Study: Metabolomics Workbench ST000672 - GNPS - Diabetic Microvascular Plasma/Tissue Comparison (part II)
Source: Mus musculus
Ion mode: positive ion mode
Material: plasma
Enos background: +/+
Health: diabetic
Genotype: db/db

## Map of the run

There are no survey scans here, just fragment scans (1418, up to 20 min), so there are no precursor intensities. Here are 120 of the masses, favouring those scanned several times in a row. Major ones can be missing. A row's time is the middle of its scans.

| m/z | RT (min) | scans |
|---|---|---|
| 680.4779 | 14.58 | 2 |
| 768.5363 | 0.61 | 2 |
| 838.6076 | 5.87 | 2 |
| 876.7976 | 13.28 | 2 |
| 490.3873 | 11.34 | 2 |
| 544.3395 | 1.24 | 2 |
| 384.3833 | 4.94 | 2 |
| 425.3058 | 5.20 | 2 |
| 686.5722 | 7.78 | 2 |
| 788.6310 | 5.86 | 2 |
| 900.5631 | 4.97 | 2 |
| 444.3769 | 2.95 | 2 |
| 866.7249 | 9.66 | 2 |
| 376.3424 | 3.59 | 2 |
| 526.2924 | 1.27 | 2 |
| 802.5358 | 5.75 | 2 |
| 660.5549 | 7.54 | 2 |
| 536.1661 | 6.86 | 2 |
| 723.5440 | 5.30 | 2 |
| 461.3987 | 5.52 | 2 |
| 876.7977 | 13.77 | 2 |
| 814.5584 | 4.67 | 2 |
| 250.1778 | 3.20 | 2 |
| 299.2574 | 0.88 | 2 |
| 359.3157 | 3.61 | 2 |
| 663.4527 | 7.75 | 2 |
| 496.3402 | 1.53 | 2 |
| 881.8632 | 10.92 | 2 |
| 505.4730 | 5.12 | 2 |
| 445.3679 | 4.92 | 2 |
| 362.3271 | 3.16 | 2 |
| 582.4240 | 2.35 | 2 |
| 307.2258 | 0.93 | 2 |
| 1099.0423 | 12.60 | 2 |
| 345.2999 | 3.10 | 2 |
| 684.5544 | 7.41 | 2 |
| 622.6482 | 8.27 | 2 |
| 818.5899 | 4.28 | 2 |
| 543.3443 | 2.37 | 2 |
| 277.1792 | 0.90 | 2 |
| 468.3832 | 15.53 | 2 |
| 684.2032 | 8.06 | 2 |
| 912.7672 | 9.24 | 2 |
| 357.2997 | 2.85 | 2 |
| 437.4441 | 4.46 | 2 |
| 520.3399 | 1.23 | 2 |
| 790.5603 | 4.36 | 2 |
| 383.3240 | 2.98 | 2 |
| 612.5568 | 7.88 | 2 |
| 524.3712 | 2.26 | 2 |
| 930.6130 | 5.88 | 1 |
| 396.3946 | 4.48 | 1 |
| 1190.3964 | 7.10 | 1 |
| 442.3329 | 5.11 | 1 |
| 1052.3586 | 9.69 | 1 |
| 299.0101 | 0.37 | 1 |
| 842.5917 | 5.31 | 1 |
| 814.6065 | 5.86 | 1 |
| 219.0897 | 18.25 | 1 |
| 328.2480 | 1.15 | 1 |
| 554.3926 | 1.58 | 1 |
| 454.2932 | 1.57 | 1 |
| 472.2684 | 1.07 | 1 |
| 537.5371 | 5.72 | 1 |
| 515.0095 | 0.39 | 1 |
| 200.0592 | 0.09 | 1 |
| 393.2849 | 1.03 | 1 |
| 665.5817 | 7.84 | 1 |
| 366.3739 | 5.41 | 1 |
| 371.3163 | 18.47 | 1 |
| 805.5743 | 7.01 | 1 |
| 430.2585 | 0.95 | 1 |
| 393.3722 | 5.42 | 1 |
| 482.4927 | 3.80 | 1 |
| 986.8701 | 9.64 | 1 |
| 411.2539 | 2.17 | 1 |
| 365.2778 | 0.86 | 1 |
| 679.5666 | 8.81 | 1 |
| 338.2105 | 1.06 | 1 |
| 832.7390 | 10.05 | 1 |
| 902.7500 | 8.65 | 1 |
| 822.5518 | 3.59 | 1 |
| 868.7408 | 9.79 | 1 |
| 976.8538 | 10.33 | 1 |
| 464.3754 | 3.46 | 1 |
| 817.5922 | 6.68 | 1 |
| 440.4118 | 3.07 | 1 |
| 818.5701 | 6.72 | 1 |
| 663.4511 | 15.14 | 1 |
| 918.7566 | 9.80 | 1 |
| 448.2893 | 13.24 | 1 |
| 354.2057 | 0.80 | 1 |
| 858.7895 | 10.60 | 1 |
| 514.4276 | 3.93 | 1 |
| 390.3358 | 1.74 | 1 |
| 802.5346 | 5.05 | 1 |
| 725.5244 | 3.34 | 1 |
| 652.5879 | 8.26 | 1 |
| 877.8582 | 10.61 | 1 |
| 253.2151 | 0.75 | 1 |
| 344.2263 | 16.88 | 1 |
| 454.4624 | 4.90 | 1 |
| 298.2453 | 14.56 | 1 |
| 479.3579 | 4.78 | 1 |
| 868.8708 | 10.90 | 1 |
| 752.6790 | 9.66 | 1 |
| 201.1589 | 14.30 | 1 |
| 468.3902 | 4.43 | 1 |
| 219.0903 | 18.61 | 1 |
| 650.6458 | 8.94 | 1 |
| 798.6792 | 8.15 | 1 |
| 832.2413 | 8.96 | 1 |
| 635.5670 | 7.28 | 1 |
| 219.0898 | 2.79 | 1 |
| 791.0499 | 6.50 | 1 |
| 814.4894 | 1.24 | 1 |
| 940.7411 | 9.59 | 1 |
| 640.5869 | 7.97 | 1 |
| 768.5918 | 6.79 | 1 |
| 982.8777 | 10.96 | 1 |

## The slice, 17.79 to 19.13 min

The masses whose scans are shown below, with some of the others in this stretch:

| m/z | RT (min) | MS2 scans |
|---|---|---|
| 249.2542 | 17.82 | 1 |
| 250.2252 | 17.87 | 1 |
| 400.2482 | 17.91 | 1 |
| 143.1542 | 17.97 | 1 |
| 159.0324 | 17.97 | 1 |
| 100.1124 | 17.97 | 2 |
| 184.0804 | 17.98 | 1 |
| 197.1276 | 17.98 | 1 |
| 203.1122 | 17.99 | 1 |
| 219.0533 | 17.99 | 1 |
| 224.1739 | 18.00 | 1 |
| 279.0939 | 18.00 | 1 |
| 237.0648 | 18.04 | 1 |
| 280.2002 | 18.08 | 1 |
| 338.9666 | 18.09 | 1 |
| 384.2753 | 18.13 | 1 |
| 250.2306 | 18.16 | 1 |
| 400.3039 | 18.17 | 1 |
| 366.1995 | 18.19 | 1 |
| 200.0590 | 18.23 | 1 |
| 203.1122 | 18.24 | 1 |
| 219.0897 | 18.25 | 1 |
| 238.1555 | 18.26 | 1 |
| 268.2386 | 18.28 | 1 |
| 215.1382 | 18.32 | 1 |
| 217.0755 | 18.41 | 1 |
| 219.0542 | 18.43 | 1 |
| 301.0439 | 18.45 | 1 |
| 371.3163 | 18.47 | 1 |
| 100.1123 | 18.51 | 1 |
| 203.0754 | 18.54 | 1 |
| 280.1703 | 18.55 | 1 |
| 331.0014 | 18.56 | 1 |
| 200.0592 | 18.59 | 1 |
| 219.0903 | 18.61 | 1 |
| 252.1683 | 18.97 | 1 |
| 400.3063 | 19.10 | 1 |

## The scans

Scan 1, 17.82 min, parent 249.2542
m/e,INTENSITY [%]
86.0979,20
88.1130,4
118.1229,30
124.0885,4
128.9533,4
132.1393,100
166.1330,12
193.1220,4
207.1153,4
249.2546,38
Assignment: Fragments with one fitting formula: 132.1393 C7H18NO+, 118.1229 C6H16NO+.

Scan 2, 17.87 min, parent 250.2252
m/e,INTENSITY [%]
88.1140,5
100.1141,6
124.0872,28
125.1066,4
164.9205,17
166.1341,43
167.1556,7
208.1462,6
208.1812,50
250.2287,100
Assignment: Not annotated.

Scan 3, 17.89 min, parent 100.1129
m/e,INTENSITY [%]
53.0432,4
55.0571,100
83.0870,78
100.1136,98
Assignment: Ion formula C6H14N+; adduct and structure open.

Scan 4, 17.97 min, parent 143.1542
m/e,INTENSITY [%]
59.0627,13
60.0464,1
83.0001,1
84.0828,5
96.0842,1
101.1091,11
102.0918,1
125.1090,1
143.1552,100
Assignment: Ion formula probably C8H19N2+. The call may need more than this one scan.

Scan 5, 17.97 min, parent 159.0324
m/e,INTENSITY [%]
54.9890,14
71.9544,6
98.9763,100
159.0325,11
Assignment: Reads as inorganic or metal-containing ion. Estimated probability 0.80.

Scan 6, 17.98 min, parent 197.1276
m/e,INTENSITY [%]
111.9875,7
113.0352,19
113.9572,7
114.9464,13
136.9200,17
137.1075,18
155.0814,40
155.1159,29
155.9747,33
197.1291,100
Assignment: Ion formula probably C10H17N2O2+. This ion alone may not settle the call.

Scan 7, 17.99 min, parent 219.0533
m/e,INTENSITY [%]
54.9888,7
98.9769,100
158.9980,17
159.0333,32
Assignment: Reads as metal adduct ion. Estimated probability 0.60.

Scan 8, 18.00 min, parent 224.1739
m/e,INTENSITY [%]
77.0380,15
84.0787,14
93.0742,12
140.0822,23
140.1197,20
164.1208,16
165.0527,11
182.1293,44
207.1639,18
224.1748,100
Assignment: Fragments with one fitting formula: 77.0380 C6H5+.

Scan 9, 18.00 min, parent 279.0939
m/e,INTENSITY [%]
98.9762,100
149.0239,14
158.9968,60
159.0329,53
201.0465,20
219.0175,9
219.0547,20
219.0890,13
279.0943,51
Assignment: Ion formula C18H16OP+; adduct and structure open. Much of the strong signal is not assigned to this ion.

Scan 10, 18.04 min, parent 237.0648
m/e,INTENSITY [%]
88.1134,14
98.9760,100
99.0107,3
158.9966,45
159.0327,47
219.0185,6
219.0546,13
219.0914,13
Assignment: Reads as metal adduct ion. Estimated probability 0.56.

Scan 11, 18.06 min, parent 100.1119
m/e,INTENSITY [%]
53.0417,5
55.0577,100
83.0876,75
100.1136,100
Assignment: Ion formula probably C6H14N+. This scan alone may not settle the call.

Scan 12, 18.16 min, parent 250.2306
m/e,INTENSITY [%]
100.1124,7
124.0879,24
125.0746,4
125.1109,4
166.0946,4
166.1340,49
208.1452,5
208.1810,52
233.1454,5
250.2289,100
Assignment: No annotation.

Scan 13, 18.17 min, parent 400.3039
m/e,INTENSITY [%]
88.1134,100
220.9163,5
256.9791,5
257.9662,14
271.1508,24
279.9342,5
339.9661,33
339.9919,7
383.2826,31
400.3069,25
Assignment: Ion formula probably C22H42NO5+. This scan alone may not settle the call.

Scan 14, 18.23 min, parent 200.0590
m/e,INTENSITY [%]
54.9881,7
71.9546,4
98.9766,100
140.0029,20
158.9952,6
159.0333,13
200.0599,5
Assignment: Probably not a sample metabolite as such: calcium adduct ion, CaC7H14NO3+. Estimated probability 0.58.

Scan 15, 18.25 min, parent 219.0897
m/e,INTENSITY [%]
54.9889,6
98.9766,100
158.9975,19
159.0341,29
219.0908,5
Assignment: Reads as metal adduct ion. Estimated probability 0.71.

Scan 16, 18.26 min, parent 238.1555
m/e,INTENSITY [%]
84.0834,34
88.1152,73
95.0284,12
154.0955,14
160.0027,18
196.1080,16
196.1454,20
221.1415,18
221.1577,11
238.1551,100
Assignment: Losses from the precursor: C2H2O to 196.1454, C3H6 to 196.1080.

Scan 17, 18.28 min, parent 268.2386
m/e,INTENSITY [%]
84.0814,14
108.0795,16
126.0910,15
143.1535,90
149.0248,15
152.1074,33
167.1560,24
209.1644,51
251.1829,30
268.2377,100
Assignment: Losses from the precursor: C3H9N to 209.1644. Fragments with one fitting formula: 84.0814 C5H10N+. Commonly read as 84.0814 (lysine or pipecolate immonium), though other structures fit.

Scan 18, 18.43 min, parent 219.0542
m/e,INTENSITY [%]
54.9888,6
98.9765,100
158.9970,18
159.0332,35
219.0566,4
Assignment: Reads as metal adduct ion. Estimated probability 0.60.

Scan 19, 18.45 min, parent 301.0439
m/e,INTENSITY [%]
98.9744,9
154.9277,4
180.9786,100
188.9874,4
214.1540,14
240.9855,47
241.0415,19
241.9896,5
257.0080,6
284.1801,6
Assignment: Reads as inorganic or metal-containing ion. Estimated probability 0.80.

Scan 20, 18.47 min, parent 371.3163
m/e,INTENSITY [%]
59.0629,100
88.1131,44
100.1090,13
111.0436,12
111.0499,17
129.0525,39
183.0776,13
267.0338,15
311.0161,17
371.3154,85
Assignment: Ion formula probably C22H43O4+. The call may need more than this one scan.

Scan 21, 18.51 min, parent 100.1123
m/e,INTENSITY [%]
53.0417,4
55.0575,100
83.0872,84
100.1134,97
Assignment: Ion formula C6H14N+; adduct and structure open.

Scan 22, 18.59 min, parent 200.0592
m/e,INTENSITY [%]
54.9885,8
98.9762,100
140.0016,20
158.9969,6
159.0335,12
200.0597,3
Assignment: Probably not a sample metabolite as such: calcium adduct ion, CaC7H14NO3+. Estimated probability 0.58.

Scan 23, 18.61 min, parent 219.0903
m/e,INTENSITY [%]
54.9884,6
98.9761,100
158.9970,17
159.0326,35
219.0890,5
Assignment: Reads as metal adduct ion. Estimated probability 0.71.

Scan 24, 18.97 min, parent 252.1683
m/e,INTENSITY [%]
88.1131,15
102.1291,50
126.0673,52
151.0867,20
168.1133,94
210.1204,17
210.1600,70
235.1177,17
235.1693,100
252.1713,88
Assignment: Fragments with one fitting formula: 88.1131 C5H14N+.

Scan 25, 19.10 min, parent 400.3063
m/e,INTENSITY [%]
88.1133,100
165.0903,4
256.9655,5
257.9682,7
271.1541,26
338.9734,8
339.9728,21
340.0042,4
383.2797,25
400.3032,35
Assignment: Ion formula probably C22H42NO5+. The call may need more than this one scan.

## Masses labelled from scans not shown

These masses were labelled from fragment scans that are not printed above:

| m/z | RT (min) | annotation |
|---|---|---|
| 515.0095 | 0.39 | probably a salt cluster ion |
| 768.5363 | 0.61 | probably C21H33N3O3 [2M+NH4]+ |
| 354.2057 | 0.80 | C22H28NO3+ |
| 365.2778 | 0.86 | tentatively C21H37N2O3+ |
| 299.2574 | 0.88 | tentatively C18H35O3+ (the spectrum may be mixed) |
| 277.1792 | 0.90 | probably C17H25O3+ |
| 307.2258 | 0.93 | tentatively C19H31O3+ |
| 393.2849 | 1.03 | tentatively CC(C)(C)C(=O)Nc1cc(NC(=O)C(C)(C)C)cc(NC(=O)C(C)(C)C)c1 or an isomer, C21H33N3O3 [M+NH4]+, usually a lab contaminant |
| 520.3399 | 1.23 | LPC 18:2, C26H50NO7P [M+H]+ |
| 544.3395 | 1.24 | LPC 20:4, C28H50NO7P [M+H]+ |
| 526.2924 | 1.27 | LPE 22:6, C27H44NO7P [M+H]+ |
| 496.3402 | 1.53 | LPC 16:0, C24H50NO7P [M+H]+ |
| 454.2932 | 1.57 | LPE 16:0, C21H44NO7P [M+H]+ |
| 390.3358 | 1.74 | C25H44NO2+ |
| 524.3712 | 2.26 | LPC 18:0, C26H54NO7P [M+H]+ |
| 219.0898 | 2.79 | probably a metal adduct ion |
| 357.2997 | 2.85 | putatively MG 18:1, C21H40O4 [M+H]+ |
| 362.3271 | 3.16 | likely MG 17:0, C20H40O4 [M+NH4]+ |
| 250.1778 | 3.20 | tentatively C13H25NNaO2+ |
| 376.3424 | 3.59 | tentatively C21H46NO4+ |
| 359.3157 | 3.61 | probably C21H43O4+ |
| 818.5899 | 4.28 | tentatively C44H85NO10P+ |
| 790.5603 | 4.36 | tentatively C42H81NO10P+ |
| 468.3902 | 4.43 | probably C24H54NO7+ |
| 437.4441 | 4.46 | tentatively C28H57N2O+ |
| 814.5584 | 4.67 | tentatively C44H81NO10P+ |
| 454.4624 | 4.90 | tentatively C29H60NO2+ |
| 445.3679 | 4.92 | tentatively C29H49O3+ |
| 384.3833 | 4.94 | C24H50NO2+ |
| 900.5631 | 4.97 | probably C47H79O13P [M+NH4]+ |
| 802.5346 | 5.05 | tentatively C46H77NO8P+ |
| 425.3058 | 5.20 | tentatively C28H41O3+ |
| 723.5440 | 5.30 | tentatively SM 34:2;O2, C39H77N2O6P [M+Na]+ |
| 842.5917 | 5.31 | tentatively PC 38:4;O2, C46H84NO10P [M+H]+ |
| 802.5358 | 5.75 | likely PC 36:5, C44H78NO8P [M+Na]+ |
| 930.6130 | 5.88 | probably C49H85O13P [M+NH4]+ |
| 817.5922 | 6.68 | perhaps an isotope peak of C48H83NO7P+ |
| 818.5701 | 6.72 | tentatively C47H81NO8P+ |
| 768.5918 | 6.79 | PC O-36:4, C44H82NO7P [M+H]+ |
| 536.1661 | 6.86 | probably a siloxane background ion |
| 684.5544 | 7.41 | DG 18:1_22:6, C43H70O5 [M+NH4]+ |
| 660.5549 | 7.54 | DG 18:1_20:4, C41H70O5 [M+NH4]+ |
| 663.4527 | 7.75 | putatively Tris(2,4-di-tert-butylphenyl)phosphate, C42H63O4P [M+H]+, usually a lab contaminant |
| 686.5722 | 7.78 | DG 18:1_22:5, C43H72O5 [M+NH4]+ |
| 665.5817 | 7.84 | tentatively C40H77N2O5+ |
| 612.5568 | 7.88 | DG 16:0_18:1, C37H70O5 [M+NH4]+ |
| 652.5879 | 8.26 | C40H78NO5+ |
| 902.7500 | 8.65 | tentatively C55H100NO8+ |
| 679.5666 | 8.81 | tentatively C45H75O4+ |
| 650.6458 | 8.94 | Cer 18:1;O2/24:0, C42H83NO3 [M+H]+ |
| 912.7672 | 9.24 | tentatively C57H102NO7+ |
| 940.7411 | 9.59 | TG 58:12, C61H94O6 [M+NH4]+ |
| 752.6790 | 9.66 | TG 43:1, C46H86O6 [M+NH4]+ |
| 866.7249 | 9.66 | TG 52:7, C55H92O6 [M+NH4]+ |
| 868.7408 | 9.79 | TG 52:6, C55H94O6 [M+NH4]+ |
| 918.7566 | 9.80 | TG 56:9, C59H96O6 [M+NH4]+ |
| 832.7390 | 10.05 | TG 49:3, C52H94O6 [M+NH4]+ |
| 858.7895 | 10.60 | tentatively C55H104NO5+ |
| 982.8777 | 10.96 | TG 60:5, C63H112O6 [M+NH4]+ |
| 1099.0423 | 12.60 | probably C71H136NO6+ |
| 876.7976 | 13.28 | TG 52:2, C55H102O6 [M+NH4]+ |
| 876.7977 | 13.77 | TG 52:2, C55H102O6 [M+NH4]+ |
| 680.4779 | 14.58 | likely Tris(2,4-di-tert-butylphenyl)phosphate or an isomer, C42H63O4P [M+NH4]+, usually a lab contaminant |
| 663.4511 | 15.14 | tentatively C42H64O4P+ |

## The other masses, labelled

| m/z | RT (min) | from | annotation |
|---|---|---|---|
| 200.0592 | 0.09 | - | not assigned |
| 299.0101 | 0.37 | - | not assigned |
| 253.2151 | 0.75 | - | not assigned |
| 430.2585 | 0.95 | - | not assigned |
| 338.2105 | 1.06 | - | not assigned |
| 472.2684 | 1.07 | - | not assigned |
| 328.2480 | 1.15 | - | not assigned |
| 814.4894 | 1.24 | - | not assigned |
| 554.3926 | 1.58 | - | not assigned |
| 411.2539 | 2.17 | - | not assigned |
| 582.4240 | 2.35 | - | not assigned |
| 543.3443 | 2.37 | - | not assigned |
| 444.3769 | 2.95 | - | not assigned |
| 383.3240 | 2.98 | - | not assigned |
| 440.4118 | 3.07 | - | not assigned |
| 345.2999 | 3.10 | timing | probably [M+H]+ of the molecule that gives 362.3271 (likely MG 17:0) |
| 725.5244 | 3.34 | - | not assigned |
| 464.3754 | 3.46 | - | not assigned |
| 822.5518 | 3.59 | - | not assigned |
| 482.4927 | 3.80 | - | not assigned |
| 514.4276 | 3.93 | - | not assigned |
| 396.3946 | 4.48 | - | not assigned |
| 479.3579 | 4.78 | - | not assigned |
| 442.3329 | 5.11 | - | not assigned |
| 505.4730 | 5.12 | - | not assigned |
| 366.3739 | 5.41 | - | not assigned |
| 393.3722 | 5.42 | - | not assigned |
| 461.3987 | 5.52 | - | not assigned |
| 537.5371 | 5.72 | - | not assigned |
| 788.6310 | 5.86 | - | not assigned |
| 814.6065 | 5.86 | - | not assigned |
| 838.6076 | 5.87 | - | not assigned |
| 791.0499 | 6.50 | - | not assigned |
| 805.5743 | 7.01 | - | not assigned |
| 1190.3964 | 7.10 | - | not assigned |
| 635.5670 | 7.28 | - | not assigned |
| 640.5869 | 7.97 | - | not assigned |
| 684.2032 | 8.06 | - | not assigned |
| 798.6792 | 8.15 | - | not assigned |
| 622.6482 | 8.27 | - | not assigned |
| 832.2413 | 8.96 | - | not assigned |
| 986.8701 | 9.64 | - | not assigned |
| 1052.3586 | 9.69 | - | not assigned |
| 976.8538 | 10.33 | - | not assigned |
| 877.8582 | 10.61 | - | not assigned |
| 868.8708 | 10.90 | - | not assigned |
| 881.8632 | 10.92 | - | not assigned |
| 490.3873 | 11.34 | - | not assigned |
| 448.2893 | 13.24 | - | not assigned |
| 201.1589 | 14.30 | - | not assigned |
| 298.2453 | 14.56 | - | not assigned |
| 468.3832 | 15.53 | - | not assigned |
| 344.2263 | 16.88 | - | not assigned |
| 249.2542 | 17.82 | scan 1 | not assigned |
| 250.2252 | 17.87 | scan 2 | not assigned |
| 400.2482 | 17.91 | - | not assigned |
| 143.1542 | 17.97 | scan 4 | tentatively C8H19N2+ |
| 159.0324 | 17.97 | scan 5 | probably an inorganic or metal-containing ion |
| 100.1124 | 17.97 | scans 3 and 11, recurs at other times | probably C6H14N+ (perhaps background, or a peak's tail) |
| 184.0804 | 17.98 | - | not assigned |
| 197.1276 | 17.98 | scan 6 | tentatively C10H17N2O2+ |
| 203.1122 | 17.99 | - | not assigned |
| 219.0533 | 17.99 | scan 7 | probably a metal adduct ion |
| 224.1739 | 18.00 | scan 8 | not assigned |
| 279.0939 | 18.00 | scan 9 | probably C18H16OP+ (the spectrum may be mixed) |
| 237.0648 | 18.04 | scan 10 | probably a metal adduct ion |
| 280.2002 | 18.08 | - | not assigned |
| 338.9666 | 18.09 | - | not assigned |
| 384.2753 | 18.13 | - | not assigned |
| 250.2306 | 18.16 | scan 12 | not assigned |
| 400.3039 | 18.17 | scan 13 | tentatively C22H42NO5+ |
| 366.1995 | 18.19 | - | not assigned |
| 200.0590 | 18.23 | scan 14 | probably a calcium adduct ion |
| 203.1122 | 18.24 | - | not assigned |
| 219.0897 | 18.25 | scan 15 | probably a metal adduct ion |
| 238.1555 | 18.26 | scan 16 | not assigned |
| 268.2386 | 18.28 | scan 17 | not assigned |
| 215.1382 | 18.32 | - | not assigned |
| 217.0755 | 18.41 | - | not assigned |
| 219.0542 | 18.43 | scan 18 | probably a metal adduct ion |
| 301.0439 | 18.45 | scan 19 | probably an inorganic or metal-containing ion |
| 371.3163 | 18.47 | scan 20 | tentatively C22H43O4+ |
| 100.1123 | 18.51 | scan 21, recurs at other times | probably C6H14N+ (perhaps background, or a peak's tail) |
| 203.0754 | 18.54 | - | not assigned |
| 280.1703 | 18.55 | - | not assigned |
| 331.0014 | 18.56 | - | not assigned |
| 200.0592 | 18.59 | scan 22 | probably a calcium adduct ion |
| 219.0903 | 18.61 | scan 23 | probably a metal adduct ion |
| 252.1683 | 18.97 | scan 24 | not assigned |
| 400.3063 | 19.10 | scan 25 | tentatively C22H42NO5+ |

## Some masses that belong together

- At 3.16 min, 2 masses probably come from one molecule, likely MG 17:0 (C20H40O4): 362.3271 [M+NH4]+ and 345.2999 [M+H]+.